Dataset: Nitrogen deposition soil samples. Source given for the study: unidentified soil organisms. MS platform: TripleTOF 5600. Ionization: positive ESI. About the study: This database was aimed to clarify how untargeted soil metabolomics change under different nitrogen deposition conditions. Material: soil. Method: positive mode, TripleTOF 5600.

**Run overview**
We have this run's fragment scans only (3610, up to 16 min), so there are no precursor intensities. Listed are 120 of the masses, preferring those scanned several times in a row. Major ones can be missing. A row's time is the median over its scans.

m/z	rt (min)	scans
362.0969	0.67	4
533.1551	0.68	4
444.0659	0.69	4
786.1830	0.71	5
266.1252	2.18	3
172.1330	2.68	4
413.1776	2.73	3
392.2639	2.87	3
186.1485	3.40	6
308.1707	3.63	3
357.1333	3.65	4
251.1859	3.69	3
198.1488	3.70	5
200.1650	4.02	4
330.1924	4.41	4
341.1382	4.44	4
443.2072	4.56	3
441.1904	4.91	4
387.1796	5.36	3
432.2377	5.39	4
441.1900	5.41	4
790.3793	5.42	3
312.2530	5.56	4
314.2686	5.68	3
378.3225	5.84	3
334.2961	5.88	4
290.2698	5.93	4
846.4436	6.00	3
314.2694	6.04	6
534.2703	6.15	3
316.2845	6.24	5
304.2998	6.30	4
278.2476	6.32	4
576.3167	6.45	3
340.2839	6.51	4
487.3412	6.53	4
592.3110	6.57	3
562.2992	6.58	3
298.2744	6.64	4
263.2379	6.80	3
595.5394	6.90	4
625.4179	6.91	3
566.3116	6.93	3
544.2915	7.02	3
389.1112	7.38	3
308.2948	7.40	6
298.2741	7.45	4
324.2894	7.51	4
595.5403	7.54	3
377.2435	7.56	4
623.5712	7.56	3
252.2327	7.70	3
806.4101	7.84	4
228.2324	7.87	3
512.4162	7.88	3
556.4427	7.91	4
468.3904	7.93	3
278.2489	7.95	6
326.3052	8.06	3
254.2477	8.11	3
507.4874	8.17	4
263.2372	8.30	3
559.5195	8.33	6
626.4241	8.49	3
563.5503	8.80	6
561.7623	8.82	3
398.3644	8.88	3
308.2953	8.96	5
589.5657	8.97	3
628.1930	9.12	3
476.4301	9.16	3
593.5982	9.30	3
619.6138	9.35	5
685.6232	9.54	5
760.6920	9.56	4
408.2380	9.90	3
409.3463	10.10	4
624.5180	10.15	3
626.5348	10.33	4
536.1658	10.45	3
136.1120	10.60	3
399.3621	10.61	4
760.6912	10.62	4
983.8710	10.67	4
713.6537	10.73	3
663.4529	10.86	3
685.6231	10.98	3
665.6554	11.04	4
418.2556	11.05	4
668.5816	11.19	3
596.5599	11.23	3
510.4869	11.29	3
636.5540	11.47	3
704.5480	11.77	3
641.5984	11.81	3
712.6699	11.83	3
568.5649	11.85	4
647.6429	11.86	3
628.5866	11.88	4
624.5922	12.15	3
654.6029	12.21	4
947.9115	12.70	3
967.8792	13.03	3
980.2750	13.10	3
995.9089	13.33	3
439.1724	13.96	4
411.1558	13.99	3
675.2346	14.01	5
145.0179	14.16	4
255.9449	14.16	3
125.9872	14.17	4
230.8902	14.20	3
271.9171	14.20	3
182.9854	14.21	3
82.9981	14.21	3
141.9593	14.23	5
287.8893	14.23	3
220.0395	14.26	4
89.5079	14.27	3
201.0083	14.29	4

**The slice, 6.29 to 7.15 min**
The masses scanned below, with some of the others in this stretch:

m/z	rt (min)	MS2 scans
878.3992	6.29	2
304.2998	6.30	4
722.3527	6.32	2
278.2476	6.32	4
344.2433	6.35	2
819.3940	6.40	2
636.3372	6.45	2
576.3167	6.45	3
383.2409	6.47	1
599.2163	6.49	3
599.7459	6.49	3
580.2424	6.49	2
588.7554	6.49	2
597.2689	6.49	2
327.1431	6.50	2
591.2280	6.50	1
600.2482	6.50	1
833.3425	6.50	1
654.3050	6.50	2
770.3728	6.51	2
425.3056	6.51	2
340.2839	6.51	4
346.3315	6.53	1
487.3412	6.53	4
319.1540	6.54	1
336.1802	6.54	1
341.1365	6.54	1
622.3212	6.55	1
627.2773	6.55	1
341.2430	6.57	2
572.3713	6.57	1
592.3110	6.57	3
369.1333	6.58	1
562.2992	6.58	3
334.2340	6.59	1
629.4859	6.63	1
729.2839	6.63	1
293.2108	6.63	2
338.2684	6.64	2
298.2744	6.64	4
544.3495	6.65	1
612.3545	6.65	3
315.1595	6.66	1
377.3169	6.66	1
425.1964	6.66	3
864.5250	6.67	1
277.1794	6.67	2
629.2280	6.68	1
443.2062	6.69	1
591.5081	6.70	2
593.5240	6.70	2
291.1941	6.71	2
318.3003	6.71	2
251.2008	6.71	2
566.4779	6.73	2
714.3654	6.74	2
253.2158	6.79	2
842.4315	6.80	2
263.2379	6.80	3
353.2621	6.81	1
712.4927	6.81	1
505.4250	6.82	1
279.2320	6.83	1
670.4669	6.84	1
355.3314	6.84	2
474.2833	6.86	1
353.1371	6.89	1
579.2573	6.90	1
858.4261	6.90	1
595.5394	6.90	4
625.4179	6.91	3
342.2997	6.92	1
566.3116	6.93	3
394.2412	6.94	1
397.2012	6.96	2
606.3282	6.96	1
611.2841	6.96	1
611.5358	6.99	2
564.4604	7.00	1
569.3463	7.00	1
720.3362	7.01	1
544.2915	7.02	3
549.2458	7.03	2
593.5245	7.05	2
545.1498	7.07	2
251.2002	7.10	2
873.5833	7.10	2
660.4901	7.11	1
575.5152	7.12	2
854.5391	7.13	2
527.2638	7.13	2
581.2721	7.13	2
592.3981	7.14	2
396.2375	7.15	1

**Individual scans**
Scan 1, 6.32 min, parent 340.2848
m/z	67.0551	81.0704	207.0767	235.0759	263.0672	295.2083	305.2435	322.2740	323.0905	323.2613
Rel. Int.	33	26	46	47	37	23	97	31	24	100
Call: Mass differences fit H2O to 322.2740. Composition C20H38NO3+; not identified further.

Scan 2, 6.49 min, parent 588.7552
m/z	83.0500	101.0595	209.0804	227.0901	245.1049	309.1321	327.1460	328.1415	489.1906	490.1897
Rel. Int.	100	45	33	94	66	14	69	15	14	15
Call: Fragments with one fitting formula: 83.0500 C5H7O+.

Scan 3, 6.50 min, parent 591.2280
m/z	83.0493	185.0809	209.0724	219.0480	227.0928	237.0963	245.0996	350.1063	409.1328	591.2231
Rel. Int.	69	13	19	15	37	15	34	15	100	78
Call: Unassigned.

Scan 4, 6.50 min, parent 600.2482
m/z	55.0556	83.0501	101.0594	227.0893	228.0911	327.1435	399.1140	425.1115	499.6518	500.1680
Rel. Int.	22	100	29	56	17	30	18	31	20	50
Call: Fragments with one fitting formula: 83.0501 C5H7O+, 55.0556 C4H7+.

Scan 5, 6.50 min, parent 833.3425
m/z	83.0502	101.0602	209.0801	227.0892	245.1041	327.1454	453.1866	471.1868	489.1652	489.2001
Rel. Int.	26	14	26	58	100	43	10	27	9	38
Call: Tentative composition C38H57O20+.

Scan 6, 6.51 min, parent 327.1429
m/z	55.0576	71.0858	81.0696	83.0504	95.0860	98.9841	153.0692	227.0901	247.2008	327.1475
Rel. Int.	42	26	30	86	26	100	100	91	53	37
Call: Fragments with one fitting formula: 95.0860 C7H11+, 83.0504 C5H7O+, 71.0858 C5H11+.

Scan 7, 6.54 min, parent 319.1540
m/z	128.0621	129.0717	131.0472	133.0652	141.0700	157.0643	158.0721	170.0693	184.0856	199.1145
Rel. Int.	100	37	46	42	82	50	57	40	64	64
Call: Likely formula C18H22O5 ([M+H]+, ion C18H23O5+).

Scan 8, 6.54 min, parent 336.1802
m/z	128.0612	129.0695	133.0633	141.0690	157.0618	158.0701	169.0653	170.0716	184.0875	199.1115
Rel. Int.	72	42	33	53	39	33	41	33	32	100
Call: Elutes with scan 7, and together they fit one molecule, C18H22O5, as [M+H]+ there and [M+NH4]+ here. The ion is then C18H26NO5+.

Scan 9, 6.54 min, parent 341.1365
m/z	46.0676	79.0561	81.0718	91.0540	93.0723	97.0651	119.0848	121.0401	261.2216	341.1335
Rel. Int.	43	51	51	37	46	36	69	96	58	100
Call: Comes out with scan 7, and together they fit one molecule, C18H22O5, as [M+H]+ there and [M+Na]+ here. That would make the ion C18H22NaO5+.

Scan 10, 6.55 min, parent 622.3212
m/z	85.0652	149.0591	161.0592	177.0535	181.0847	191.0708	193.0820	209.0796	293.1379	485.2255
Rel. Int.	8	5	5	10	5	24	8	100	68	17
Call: [M+NH4]+ of C32H44O11; a weak lead is COc1cc(C(O)C(COC(=O)CC(C)C)Oc2c(OC)cc(C=CCOC(=O)CC(C)C)cc2OC)cc(OC)c1O or something close to it.
Possible structures for C32H44O11 [M+NH4]+ (probability): COc1cc(C(O)C(COC(=O)CC(C)C)Oc2c(OC)cc(C=CCOC(=O)CC(C)C)cc2OC)cc(OC)c1O (0.34); COc1cc(C(OC(=O)CC(C)C)C(C)Oc2c(OC)cc(C(O)C(C)OC(=O)CC(C)C)cc2OC)cc2c1OCO2 (in silico) (0.03); none of these (0.63)

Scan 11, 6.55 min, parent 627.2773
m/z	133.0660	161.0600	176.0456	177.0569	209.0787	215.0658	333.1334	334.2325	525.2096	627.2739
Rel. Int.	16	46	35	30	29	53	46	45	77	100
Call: Appears at about the same time as scan 10, and the two masses fit one molecule, C32H44O11, as [M+NH4]+ there and [M+Na]+ here. That would make the ion C32H44NaO11+.

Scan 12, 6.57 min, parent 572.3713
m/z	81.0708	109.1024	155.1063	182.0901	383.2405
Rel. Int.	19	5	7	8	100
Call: Tentative composition C30H55NO7P+.

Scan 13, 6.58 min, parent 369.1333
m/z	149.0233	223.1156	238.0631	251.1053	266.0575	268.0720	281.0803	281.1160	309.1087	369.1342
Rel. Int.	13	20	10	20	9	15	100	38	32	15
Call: Likely formula C21H20O6 ([M+H]+, ion C21H21O6+). Class: 2-arylbenzofuran flavonoids.
Possible structures for C21H20O6 [M+H]+ (probability): Egonol Acetate, COc1cc(CCCOC(C)=O)cc2cc(-c3ccc4c(c3)OCO4)oc12 (0.44); none of these (0.56)

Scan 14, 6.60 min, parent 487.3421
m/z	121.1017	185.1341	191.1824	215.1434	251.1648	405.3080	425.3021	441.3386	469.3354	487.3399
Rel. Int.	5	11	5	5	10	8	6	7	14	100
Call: Composition C30H47O5+; not identified further. Class: Prenol lipids.

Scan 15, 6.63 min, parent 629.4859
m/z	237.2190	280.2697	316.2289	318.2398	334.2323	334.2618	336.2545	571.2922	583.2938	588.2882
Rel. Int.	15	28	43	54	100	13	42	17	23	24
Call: Unknown.

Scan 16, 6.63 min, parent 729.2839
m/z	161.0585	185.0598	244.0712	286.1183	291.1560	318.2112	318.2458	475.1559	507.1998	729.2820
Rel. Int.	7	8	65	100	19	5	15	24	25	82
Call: Candidate ion formulas, none certain: C29H50N2O17P+ 0.08.

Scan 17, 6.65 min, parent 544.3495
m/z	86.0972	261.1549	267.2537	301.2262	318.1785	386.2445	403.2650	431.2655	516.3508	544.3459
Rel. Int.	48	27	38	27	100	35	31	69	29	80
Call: Mass differences fit CO to 516.3508. Peaks explained: 516.3508 C28H46N5O4+, 301.2262 C19H29N2O+, 267.2537 C15H31N4+, 261.1549 C10H21N4O4+, 86.0972 C5H12N+. Tentative composition C29H46N5O5+. Class: Carboxylic acids and derivatives.

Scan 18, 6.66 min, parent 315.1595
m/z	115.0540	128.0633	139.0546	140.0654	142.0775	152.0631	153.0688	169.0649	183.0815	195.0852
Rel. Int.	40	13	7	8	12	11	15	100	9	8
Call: Likely formula C19H22O4 ([M+H]+, ion C19H23O4+).

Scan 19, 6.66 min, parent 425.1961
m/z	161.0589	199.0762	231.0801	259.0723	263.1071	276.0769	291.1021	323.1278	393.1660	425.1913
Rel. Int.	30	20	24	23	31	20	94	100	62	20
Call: Composition C25H29O6+; not identified further.

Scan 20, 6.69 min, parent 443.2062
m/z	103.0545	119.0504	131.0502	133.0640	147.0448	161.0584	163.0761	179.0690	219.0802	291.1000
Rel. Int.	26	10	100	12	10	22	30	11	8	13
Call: Composition C25H31O7+; not identified further.

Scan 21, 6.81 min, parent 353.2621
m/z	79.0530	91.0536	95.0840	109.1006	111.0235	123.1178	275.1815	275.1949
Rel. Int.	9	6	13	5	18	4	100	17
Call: Candidate ion formulas, none certain: C20H37N2OS+ 0.35.

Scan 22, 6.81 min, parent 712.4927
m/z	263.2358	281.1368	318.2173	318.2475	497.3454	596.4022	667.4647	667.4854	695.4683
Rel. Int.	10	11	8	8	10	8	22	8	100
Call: Mass differences fit NH3 to 695.4683. Candidate ion formulas, none certain: C38H70N3O7S+ 0.10.

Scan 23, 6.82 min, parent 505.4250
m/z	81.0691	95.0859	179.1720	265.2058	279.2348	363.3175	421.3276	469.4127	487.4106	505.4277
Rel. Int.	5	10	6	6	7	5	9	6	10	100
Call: Tentative composition C32H57O4+.

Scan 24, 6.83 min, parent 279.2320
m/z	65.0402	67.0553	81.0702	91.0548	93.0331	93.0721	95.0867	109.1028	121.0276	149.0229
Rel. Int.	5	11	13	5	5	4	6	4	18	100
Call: Composition C18H31O2+; not identified further. Some main peaks are unassigned, so the spectrum may be mixed.

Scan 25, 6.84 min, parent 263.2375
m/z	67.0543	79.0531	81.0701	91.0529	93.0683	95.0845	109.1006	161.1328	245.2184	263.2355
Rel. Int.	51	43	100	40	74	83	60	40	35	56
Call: Tentative composition C18H31O+.

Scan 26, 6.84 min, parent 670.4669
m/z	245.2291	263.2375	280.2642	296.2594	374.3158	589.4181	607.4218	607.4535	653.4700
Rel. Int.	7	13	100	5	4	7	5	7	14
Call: Candidate ion formulas, none certain: C37H68NO7S+ 0.09.

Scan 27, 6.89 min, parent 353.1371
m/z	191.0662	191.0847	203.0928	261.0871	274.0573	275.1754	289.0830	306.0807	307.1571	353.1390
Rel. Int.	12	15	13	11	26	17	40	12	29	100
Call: Mass differences fit C6H10O5 to 191.0847. Tentatively OCC(O)COc1ccc(Cc2ccc(OCC3CO3)cc2)cc1 (C19H22O5, [M+Na]+). This ion alone may not settle the call.

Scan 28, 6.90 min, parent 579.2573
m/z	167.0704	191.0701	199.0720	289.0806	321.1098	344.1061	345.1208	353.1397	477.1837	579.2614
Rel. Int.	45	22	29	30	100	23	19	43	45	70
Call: Likely formula C31H40O9 ([M+Na]+, ion C31H40NaO9+). Class: 2-arylbenzofuran flavonoids. This ion alone may not settle the call.

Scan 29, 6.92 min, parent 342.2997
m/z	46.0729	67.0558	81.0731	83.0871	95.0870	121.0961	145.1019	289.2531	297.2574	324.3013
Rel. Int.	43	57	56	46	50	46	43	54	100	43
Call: Assigned product ions: 289.2531 C20H33O+, 145.1019 C11H13+. Tentative composition C20H40NO3+. Some main peaks are unassigned, so the spectrum may be mixed.

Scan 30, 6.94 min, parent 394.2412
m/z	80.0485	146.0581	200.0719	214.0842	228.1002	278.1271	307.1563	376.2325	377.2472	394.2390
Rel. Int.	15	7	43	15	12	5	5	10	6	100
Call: Mass differences fit H2O to 376.2325.

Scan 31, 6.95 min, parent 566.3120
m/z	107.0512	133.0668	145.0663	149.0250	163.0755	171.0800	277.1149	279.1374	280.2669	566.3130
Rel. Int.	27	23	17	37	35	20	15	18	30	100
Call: No confident match or formula.

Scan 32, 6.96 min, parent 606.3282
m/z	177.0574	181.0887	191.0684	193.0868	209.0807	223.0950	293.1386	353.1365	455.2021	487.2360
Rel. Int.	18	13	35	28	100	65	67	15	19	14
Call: Peaks explained: 293.1386 C16H21O5+, 223.0950 C12H15O4+, 209.0807 C11H13O4+, 193.0868 C11H13O3+. Likely formula C32H44O10 ([M+NH4]+, ion C32H48NO10+).
Possible structures for C32H44O10 [M+NH4]+ (probability): COc1cc(C(OC)C(COC(=O)CC(C)C)Oc2c(OC)cc(C=CCOC(=O)CC(C)C)cc2OC)ccc1O (in silico) (0.15); COc1cc(C=CCOC(=O)CC(C)C)ccc1OC(COC(=O)CC(C)C)C(OC)c1cc(OC)c(O)c(OC)c1 (in silico) (0.04); none of these (0.81)

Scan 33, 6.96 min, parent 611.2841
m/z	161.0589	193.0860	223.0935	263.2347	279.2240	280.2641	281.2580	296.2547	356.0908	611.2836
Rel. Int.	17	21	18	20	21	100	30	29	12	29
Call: Appears at about the same time as scan 32, and together they fit one molecule, C32H44O10, as [M+NH4]+ there and [M+Na]+ here. That would make the ion C32H44NaO10+.

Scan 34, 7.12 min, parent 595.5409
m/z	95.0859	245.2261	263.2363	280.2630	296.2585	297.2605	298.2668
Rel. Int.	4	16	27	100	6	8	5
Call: Tentative composition C36H71N2O4+.

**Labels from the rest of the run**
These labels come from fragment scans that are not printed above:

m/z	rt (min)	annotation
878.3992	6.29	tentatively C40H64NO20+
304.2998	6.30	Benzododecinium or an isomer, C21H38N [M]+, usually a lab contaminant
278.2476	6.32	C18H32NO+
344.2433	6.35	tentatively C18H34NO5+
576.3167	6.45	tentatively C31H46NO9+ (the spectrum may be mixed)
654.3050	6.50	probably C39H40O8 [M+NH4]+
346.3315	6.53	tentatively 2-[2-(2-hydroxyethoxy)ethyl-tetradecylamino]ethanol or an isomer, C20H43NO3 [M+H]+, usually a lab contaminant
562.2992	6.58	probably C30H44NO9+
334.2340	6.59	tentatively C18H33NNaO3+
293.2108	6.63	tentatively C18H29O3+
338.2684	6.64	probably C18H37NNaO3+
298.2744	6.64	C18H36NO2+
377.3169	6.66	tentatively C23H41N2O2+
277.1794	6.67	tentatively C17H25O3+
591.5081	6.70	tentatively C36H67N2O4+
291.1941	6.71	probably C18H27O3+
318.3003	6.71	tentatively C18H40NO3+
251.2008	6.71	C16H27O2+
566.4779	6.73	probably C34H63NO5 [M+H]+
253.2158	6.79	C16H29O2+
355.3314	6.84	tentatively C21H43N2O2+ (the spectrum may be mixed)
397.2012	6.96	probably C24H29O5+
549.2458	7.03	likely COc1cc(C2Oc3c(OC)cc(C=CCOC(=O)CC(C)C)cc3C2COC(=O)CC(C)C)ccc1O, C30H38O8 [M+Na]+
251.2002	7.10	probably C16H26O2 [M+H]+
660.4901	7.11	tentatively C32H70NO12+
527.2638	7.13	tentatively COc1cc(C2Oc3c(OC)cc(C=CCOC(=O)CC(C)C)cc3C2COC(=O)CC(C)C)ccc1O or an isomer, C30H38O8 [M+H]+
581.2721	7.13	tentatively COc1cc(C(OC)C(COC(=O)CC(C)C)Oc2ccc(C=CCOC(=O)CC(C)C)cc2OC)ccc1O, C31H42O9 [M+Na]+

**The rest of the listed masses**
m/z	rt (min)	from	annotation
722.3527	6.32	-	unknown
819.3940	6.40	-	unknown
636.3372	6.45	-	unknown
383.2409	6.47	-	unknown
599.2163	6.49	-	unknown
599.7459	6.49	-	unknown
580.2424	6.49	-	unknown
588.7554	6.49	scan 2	unknown
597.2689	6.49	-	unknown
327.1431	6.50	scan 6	unknown
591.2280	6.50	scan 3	unknown
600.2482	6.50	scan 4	unknown
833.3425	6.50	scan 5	tentatively C38H57O20+
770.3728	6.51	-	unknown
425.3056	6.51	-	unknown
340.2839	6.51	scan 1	probably C20H38NO3+
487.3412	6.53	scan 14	C30H47O5+
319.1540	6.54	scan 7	probably C18H22O5 [M+H]+
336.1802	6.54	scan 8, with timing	probably [M+NH4]+ of the molecule that gives 319.1540 (C18H22O5)
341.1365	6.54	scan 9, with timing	probably [M+Na]+ of the molecule that gives 319.1540 (C18H22O5)
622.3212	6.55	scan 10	tentatively COc1cc(C(O)C(COC(=O)CC(C)C)Oc2c(OC)cc(C=CCOC(=O)CC(C)C)cc2OC)cc(OC)c1O or an isomer, C32H44O11 [M+NH4]+
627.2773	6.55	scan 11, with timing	probably [M+Na]+ of the molecule that gives 622.3212 (C32H44O11)
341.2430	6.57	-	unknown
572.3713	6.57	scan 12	tentatively C30H55NO7P+
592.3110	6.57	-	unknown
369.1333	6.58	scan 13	probably C21H20O6 [M+H]+
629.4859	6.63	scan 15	unknown
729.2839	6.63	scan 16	unknown
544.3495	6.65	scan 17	tentatively C29H46N5O5+
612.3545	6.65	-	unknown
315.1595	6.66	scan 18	probably C19H22O4 [M+H]+
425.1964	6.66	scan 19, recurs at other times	C25H29O6+ (perhaps background, or a peak's tail)
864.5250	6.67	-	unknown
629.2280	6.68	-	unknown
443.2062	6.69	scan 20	C25H31O7+
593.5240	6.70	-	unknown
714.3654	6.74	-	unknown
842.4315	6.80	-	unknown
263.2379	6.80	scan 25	tentatively C18H31O+
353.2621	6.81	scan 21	unknown
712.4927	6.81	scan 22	unknown
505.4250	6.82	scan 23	tentatively C32H57O4+
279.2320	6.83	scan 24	probably C18H31O2+ (the spectrum may be mixed)
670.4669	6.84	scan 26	unknown
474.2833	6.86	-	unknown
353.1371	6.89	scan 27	tentatively OCC(O)COc1ccc(Cc2ccc(OCC3CO3)cc2)cc1, C19H22O5 [M+Na]+
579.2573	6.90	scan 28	probably C31H40O9 [M+Na]+
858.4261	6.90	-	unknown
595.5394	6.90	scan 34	tentatively C36H71N2O4+
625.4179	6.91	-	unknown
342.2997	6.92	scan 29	tentatively C20H40NO3+ (the spectrum may be mixed)
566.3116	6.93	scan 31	unknown
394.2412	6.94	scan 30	unknown
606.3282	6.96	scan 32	probably C32H44O10 [M+NH4]+
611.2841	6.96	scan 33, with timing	probably [M+Na]+ of the molecule that gives 606.3282 (C32H44O10)
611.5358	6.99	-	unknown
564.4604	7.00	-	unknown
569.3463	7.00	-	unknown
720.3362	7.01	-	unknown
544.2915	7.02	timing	probably [M+NH4]+ of the molecule that gives 549.2458 (C30H38O8)
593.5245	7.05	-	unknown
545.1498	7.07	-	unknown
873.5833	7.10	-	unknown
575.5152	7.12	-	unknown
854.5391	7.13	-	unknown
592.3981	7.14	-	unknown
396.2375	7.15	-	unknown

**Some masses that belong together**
- At 6.54 min, 3 masses probably come from one molecule, C18H22O5: 319.1540 [M+H]+, 341.1365 [M+Na]+ and 336.1802 [M+NH4]+.
- At 6.55 min, 2 masses probably come from one molecule, tentatively COc1cc(C(O)C(COC(=O)CC(C)C)Oc2c(OC)cc(C=CCOC(=O)CC(C)C)cc2OC)cc(OC)c1O or an isomer (C32H44O11): 622.3212 [M+NH4]+ and 627.2773 [M+Na]+.
- At 6.96 min, 2 masses probably come from one molecule, C32H44O10: 606.3282 [M+NH4]+ and 611.2841 [M+Na]+.
- At 7.03 min, 2 masses probably come from one molecule, likely COc1cc(C2Oc3c(OC)cc(C=CCOC(=O)CC(C)C)cc3C2COC(=O)CC(C)C)ccc1O (C30H38O8): 549.2458 [M+Na]+ and 544.2915 [M+NH4]+.